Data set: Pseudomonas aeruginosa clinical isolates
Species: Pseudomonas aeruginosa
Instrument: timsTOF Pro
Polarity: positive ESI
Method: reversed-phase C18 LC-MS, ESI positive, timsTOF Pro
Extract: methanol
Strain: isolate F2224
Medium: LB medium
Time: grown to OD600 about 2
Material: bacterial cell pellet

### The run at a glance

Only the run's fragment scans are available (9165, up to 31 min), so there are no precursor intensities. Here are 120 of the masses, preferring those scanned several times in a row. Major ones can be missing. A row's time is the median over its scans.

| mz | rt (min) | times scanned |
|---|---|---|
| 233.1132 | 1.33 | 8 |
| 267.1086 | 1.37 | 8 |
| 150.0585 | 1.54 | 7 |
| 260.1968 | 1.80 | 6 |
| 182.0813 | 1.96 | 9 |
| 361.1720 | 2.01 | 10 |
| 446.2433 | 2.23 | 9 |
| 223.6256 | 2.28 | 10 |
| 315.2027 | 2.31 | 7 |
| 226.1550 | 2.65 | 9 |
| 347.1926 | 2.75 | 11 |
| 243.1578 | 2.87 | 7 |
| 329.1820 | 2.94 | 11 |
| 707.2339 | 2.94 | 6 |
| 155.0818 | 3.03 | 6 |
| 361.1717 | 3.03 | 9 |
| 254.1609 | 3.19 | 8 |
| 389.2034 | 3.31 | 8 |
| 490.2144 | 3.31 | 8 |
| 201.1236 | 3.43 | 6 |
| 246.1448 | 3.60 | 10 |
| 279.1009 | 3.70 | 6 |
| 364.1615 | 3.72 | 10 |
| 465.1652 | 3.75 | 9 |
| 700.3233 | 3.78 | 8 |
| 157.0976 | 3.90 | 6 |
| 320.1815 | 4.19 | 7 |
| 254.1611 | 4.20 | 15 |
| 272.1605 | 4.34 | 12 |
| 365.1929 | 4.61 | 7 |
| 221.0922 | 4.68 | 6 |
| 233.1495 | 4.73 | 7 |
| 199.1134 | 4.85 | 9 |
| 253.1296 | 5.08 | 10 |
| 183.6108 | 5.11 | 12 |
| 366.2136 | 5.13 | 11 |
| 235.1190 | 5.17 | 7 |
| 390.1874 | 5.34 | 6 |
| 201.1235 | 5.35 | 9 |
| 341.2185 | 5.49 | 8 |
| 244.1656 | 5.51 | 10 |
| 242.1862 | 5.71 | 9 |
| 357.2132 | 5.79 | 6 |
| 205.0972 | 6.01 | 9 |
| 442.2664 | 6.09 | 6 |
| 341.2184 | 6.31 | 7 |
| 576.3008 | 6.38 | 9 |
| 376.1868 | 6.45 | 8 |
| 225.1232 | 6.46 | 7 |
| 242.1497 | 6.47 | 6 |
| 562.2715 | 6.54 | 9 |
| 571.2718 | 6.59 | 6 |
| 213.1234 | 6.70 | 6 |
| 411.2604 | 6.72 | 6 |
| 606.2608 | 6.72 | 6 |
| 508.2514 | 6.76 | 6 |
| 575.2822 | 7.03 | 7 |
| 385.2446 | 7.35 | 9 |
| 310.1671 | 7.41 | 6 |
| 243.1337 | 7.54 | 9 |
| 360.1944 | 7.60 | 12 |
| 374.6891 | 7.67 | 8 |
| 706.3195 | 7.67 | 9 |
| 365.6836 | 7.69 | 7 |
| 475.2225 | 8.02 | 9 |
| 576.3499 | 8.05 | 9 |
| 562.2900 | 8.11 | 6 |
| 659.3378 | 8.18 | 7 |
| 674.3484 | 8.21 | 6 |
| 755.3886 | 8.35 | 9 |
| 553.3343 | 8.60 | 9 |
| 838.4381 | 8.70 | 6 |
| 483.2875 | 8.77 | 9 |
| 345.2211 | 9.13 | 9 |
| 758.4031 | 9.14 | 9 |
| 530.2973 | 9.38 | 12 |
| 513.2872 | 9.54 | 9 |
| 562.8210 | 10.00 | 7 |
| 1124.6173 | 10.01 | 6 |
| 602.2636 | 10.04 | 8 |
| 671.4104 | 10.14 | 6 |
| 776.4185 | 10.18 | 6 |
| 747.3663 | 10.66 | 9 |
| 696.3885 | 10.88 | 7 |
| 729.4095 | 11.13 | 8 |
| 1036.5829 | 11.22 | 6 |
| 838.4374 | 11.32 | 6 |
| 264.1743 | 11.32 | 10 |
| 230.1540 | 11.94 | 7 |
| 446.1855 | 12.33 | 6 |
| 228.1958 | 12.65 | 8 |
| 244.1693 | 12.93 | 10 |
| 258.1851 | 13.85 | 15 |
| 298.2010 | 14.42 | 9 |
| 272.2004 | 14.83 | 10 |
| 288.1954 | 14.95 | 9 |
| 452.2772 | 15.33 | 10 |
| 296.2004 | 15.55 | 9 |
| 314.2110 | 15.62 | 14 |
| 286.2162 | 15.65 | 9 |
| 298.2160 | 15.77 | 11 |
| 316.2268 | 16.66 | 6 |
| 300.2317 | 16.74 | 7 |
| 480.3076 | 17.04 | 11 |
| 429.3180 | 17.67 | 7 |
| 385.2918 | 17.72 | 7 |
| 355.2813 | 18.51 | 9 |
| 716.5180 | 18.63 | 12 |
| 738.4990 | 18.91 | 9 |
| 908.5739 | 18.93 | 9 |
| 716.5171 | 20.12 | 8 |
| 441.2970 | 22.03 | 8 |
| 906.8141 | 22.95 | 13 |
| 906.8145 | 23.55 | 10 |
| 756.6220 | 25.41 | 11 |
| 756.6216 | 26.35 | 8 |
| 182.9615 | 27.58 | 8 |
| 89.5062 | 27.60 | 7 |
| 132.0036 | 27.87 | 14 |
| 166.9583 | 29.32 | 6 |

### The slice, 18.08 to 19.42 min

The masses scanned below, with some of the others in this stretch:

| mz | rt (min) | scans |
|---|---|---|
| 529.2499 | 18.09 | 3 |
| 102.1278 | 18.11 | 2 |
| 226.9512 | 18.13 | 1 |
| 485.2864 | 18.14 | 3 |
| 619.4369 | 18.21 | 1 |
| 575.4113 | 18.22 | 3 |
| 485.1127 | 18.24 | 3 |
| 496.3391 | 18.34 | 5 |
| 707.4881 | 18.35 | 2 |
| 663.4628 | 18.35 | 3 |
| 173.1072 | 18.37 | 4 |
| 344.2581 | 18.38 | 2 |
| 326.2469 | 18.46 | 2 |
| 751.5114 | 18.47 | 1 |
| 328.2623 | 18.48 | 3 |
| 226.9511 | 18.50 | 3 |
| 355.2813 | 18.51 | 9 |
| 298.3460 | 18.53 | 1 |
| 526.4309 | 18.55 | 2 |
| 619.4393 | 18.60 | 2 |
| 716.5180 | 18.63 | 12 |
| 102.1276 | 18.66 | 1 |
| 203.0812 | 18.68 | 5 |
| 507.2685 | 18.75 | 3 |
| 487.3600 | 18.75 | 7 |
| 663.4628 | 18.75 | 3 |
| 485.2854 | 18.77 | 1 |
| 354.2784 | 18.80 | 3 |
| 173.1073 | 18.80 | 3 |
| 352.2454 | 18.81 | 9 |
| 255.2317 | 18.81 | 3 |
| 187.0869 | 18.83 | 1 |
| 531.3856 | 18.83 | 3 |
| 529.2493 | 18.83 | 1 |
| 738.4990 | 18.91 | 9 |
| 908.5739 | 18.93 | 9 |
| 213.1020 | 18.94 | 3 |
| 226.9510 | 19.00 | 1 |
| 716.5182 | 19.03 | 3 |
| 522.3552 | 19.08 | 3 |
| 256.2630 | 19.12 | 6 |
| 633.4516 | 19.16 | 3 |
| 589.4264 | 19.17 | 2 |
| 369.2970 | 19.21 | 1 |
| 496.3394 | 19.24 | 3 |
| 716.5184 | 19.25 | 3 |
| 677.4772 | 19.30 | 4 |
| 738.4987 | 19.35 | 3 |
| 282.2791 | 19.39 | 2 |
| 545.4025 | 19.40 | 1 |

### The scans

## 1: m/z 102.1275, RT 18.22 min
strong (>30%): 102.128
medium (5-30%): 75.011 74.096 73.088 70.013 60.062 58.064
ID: Ion C6H16N+, likely [M+H]+ of C6H15N; structure open. Estimated probability 0.99. Likely class: Organonitrogen compounds.
Structure candidates for C6H15N [M+H]+, most likely first: Triethylamine, CCN(CC)CC: 0.49; hexylamine, CCCCCCN: 0.13; N,N-dimethylbutylamine, CCCCN(C)C: 0.04; something else: 0.34
Annotated peaks: 102.128 = precursor; 74.096 = C4H12N+ loss of C2H4; 58.064 = C3H8N+ loss of C3H8

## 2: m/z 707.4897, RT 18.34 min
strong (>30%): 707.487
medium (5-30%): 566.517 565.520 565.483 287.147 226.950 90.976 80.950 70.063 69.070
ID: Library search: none. Formula: undetermined. Low-mass fragments fit 69.070 C5H9+.

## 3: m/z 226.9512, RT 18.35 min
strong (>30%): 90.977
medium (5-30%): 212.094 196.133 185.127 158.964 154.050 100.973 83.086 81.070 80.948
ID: Reads as salt cluster ion. This scan alone may not settle the call. Estimated probability 0.78.

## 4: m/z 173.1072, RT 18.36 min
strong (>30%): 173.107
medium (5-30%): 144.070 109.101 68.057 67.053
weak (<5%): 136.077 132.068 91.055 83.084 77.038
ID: Tentative composition C11H13N2+.

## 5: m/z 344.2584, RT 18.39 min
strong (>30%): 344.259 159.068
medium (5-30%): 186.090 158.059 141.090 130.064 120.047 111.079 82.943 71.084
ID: Tentative composition C22H34NO2+.

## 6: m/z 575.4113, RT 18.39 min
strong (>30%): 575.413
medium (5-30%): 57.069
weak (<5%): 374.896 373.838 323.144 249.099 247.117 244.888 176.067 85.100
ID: Tentative composition C29H60NaO9+. This ion alone may not settle the call.

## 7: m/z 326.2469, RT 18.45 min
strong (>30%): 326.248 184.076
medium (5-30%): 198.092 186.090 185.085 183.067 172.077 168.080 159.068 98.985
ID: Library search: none. Candidate ion formulas, none certain: C22H32NO+ 0.76. Top candidate: [M+H]+ of C22H31NO. If C22H32NO+: fragments: 198.092 C13H12NO+, 184.076 C12H10NO+, 172.077 C11H10NO+, 168.080 C12H10N+.

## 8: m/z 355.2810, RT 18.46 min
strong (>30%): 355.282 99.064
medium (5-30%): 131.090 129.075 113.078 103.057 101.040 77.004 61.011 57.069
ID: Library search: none. Formula: undetermined.

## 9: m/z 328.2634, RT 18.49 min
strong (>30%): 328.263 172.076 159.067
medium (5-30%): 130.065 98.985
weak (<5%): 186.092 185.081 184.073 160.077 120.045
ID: Tentative composition C22H34NO+. This scan alone may not settle the call. Estimated probability 0.85.
Structure candidates for C22H33NO [M+H]+, most likely first: 2-Tridecyl-1H-quinolin-4-one, CCCCCCCCCCCCCc1cc(=O)c2ccccc2[nH]1: 0.29; 2-dodecyl-1-methylquinolin-4-one, CCCCCCCCCCCCc1cc(=O)c2ccccc2n1C: 0.03; something else: 0.68
Annotated peaks: 328.263 = precursor; 186.092 = C12H12NO+; 172.076 = C11H10NO+; 160.077 = C10H10NO+; 159.067 = C10H9NO+•; 130.065 = C9H8N+; 120.045 = C7H6NO+

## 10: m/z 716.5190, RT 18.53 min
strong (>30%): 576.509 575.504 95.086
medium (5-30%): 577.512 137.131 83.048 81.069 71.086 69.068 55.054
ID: [M+H]+ of PE 34:2, C39H74NO8P (rule-based lipid annotation).
Annotated peaks: 575.504 = C37H67O4+; 95.086 = C7H11+; 81.069 = C6H9+; 71.086 = C5H11+; 55.054 = C4H7+

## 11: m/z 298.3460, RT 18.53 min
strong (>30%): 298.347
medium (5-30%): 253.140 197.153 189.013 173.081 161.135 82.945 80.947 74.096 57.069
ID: Composition C20H44N+; not identified further.

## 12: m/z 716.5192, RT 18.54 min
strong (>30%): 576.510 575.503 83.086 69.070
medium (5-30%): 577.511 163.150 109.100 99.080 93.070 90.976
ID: [M+H]+ of PE 34:2, C39H74NO8P (rule-based lipid annotation).
Annotated peaks: 576.510 = C33H71NO4P+; 575.503 = C37H67O4+; 99.080 = C6H11O+; 93.070 = C7H9+; 83.086 = C6H11+; 69.070 = C5H9+

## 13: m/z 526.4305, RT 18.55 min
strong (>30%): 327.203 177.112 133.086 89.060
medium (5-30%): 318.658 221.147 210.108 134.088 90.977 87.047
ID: Tentative composition C27H60NO8+. Estimated probability 0.59. Likely class: Organooxygen compounds.
Structure candidates for C27H56O8 [M+NH4]+, most likely first: CCCCCCCCCCCCCOCCOCCOCCOCCOCCOCCOCCO: 0.10; CC(C)CCCCCCCCCCOCCOCCOCCOCCOCCOCCOCCO: 0.03; something else: 0.87
Annotated peaks: 327.203 = C14H31O8+

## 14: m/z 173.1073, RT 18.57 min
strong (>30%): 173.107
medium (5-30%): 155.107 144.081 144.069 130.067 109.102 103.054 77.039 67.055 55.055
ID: Composition C11H13N2+; not identified further. Estimated probability 0.98.
Annotated peaks: 173.107 = precursor; 144.081 = C10H10N+ loss of CH3N; 144.069 = C9H8N2+•; 103.054 = C8H7+ loss of C3H6N2; 77.039 = C6H5+ loss of C5H8N2; 67.055 = C5H7+

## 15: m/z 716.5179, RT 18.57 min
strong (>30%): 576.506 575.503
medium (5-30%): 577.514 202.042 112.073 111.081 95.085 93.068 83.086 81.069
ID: phosphatidylethanolamine; PE 34:2; C39H74NO8P; [M+H]+.
Annotated peaks: 575.503 = C37H67O4+; 111.081 = C7H11O+; 83.086 = C6H11+

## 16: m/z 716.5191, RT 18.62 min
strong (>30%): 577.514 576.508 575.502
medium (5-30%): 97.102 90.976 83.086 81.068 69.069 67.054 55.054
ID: Lipid: PE 34:2 (C39H74NO8P, [M+H]+).
Annotated peaks: 575.502 = C37H67O4+; 97.102 = C7H13+; 83.086 = C6H11+; 67.054 = C5H7+; 55.054 = C4H7+

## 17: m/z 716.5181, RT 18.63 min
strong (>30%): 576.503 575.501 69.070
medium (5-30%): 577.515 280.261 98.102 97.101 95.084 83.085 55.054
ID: [M+H]+ of PE 34:2, C39H74NO8P (rule-based lipid annotation).
Annotated peaks: 575.501 = C37H67O4+; 97.101 = C7H13+; 83.085 = C6H11+; 69.070 = C5H9+; 55.054 = C4H7+

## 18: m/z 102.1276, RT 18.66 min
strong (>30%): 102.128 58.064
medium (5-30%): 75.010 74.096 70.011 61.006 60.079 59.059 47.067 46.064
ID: Composition C6H16N+; not identified further. This scan alone may not settle the call.

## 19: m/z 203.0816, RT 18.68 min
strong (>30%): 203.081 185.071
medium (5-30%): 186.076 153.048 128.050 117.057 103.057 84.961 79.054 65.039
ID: Ion C11H11N2O2+, likely [M+H]+ of C11H10N2O2; structure open. Estimated probability 0.92.
Structure candidates for C11H10N2O2 [M+H]+, most likely first: Vasicinone, O=c1c2ccccc2nc2n1CCC2O: 0.39; 5-[hydroxy(phenyl)methyl]-1H-imidazole-2-carbaldehyde, O=Cc1ncc(C(O)c2ccccc2)[nH]1: 0.06; something else: 0.55
Annotated peaks: 203.081 = precursor; 185.071 = C11H9N2O+ loss of H2O; 128.050 = C9H6N+ loss of C2H5NO2; 117.057 = C8H7N+•; 79.054 = C6H7+; 65.039 = C5H5+

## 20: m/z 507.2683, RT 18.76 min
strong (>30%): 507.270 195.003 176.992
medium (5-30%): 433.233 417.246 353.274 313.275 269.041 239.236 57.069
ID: A weak lead: LPG 16:0, C22H45O9P, [M+Na]+. Estimated probability 0.58.
Annotated peaks: 507.270 = precursor; 433.233 = C19H39NaO7P+ loss of C3H6O2; 313.275 = C19H37O3+; 195.003 = C3H9NaO6P+; 176.992 = C3H7NaO5P+; 57.069 = C4H9+

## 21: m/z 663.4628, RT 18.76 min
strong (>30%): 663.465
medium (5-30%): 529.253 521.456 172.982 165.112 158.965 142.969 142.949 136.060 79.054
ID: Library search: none. Formula: undetermined. Low-mass fragments fit 79.054 C6H7+.

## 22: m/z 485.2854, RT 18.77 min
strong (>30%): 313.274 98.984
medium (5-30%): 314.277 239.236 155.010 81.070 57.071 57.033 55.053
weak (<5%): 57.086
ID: Elutes with scan 20, and together they fit one molecule, C22H45O9P, as [M+Na]+ there and [M+H]+ here. Likely the lipid LPG 16:0 (C22H45O9P, [M+H]+). Estimated probability 0.90.
Annotated peaks: 313.274 = C19H37O3+; 239.236 = C16H31O+; 155.010 = C3H8O5P+; 98.984 = H4O4P+; 81.070 = C6H9+; 57.071 = C4H9+; 57.033 = C3H5O+; 55.053 = C4H7+

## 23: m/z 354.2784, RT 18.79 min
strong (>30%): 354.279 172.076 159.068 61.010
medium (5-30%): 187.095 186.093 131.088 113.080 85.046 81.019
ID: Ion C24H36NO+, likely [M+H]+ of C24H35NO; structure open. Estimated probability 0.92.
Structure candidates for C24H35NO [M+H]+, most likely first: CCCCCCCCC=CCCCCCc1cc(=O)c2ccccc2[nH]1 (in silico): 0.14; something else: 0.86
Annotated peaks: 354.279 = precursor; 172.076 = C11H10NO+; 159.068 = C10H9NO+•

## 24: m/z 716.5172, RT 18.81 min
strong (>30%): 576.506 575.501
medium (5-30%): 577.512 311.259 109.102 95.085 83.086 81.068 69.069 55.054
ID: Composition C39H75NO8P+; not identified further.

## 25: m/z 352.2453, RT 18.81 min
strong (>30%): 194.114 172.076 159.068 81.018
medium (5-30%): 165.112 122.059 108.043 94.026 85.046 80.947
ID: Tentative composition C18H35NNaO4+. This scan alone may not settle the call.

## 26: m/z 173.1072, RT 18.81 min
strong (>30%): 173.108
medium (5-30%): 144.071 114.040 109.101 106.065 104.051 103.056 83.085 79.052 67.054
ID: Composition C11H13N2+; not identified further.

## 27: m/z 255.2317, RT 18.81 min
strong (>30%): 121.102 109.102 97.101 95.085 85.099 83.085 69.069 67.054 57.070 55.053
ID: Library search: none. Formula: undetermined. Low-mass fragments fit 109.102 C8H13+, 97.101 C7H13+, 95.085 C7H11+, 83.085 C6H11+, 69.069 C5H9+, 67.054 C5H7+, 57.070 C4H9+.

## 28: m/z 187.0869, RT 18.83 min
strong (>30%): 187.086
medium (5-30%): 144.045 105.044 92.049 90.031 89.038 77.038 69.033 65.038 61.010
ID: Tentatively Deoxyvasicinone, O=c1c2ccccc2nc2n1CCC2 (C11H10N2O, [M+H]+). This scan alone may not settle the call. Estimated probability 0.53.
Structure candidates for C11H10N2O [M+H]+, most likely first: Deoxyvasicinone, O=c1c2ccccc2nc2n1CCC2: 0.53; something else: 0.47
Annotated peaks: 187.086 = precursor; 144.045 = C9H6NO+ loss of C2H5N; 105.044 = C6H5N2+ loss of C5H6O; 92.049 = C6H6N+ loss of C5H5NO; 89.038 = C7H5+ loss of C4H6N2O; 77.038 = C6H5+; 69.033 = C4H5O+; 65.038 = C5H5+

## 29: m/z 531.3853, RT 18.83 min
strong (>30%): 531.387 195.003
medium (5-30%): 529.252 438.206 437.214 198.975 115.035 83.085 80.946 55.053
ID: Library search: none. Formula: undetermined. Low-mass fragments fit 83.085 C6H11+.

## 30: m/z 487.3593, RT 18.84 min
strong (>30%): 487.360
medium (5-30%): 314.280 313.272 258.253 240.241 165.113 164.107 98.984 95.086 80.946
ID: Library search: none. Formula: undetermined. Low-mass fragments fit 164.107 C10H14NO+, 95.086 C7H11+.

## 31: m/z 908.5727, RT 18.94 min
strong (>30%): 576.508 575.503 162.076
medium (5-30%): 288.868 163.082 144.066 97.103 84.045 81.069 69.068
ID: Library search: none. Formula: undetermined. Low-mass fragments fit 144.066 C6H10NO3+, 84.045 C4H6NO+.

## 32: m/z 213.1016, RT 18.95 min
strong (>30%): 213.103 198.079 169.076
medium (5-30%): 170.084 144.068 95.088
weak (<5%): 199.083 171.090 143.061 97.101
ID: Tentatively Harmine, COc1ccc2c(c1)[nH]c1c(C)nccc12 (C13H12N2O, [M+H]+). This scan alone may not settle the call. Estimated probability 0.63.
Structure candidates for C13H12N2O [M+H]+, most likely first: Harmine, COc1ccc2c(c1)[nH]c1c(C)nccc12: 0.63; 4-Methoxy-1-methyl-9h-pyrido[3,4-b]indole, COc1cnc(C)c2[nH]c3ccccc3c12: 0.11; 6-Methoxyharman, COc1ccc2[nH]c3c(C)nccc3c2c1: 0.07; something else: 0.19
Annotated peaks: 213.103 = precursor; 198.079 = C12H10N2O+•; 170.084 = C11H10N2+•; 169.076 = C11H9N2+ loss of C2H4O; 144.068 = C9H8N2+•; 143.061 = C9H7N2+ loss of C4H6O

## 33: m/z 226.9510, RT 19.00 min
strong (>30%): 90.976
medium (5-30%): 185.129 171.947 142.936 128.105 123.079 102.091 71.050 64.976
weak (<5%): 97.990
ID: Reads as salt cluster ion. Estimated probability 0.97.

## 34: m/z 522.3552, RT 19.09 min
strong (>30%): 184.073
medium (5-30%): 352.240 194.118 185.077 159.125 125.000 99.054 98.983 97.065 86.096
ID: Tentative composition C26H53NO7P+. The call may need more than this one scan. Estimated probability 0.58.
Annotated peaks: 194.118 = C11H16NO2+; 184.073 = C5H15NO4P+; 125.000 = C2H6O4P+; 97.065 = C6H9O+; 86.096 = C5H12N+

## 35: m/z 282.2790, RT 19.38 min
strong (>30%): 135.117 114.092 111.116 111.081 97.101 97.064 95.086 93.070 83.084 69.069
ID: Composition C18H36NO+; not identified further. Estimated probability 1.00.
Annotated peaks: 135.117 = C10H15+; 114.092 = C6H12NO+; 111.116 = C8H15+; 111.081 = C7H11O+; 97.101 = C7H13+; 97.064 = C6H9O+; 95.086 = C7H11+; 93.070 = C7H9+; 69.069 = C5H9+

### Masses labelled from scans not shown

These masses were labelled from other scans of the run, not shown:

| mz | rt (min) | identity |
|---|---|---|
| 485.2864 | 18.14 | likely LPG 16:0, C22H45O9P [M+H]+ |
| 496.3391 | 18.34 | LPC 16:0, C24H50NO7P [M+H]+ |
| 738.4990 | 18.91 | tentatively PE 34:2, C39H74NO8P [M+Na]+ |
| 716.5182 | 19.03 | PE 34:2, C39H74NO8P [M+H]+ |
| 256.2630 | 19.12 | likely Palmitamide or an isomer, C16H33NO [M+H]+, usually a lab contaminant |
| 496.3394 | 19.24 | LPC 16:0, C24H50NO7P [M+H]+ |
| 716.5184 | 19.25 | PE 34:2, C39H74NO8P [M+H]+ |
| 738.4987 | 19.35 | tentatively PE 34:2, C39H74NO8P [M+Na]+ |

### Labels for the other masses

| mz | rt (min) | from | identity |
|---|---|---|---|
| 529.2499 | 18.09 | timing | probably [M+2Na-H]+ of the molecule that gives 485.2864 (likely LPG 16:0) |
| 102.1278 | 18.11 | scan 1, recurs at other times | probably C6H15N [M+H]+ (perhaps background, or a peak's tail) |
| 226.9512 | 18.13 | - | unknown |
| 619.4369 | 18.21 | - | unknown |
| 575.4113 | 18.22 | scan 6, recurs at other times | tentatively C29H60NaO9+ (perhaps background, or a peak's tail) |
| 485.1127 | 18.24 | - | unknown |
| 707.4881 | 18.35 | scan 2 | unknown |
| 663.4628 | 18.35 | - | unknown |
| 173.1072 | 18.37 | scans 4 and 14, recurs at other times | tentatively C11H13N2+ (perhaps background, or a peak's tail) |
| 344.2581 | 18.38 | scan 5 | tentatively C22H34NO2+ |
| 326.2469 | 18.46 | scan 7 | unknown |
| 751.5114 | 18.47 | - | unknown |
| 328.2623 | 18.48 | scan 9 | tentatively C22H34NO+ |
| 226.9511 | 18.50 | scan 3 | probably a salt cluster ion |
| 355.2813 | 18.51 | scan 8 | unknown |
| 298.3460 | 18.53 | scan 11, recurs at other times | probably C20H44N+ (perhaps background, or a peak's tail) |
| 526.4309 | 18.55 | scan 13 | tentatively C27H60NO8+ |
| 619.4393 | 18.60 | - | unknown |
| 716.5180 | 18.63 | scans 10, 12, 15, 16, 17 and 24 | PE 34:2, C39H74NO8P [M+H]+ |
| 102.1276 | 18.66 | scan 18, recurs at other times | probably C6H16N+ (perhaps background, or a peak's tail) |
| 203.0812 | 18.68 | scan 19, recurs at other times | probably C11H10N2O2 [M+H]+ (perhaps background, or a peak's tail) |
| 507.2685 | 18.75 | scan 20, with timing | probably [M+Na]+ of the molecule that gives 485.2854 (likely LPG 16:0) |
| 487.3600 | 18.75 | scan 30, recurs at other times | unknown (perhaps background, or a peak's tail) |
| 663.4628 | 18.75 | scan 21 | unknown |
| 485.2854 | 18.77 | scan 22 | likely LPG 16:0, C22H45O9P [M+H]+ |
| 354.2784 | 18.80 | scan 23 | probably C24H35NO [M+H]+ |
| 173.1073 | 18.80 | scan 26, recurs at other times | probably C11H13N2+ (perhaps background, or a peak's tail) |
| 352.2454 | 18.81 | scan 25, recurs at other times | tentatively C18H35NNaO4+ (perhaps background, or a peak's tail) |
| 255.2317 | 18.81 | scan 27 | unknown |
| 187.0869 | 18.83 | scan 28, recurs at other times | tentatively Deoxyvasicinone, C11H10N2O [M+H]+ (perhaps background, or a peak's tail) |
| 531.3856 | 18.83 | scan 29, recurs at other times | unknown (perhaps background, or a peak's tail) |
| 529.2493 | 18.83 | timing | probably [M+2Na-H]+ of the molecule that gives 485.2854 (likely LPG 16:0) |
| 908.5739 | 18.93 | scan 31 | unknown |
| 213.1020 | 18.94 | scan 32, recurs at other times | tentatively Harmine, C13H12N2O [M+H]+ (perhaps background, or a peak's tail) |
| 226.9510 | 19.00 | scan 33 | probably a salt cluster ion |
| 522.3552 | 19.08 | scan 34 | tentatively C26H53NO7P+ |
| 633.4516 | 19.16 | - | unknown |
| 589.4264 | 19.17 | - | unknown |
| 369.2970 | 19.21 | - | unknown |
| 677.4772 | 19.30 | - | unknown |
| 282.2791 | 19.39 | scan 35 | C18H36NO+ |
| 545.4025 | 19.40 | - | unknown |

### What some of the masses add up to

- At 18.14 min, 2 masses probably come from one molecule, likely LPG 16:0 (C22H45O9P): 485.2864 [M+H]+ and 529.2499 [M+2Na-H]+.
- At 18.77 min, 3 masses probably come from one molecule, likely LPG 16:0 (C22H45O9P): 485.2854 [M+H]+, 507.2685 [M+Na]+ and 529.2493 [M+2Na-H]+.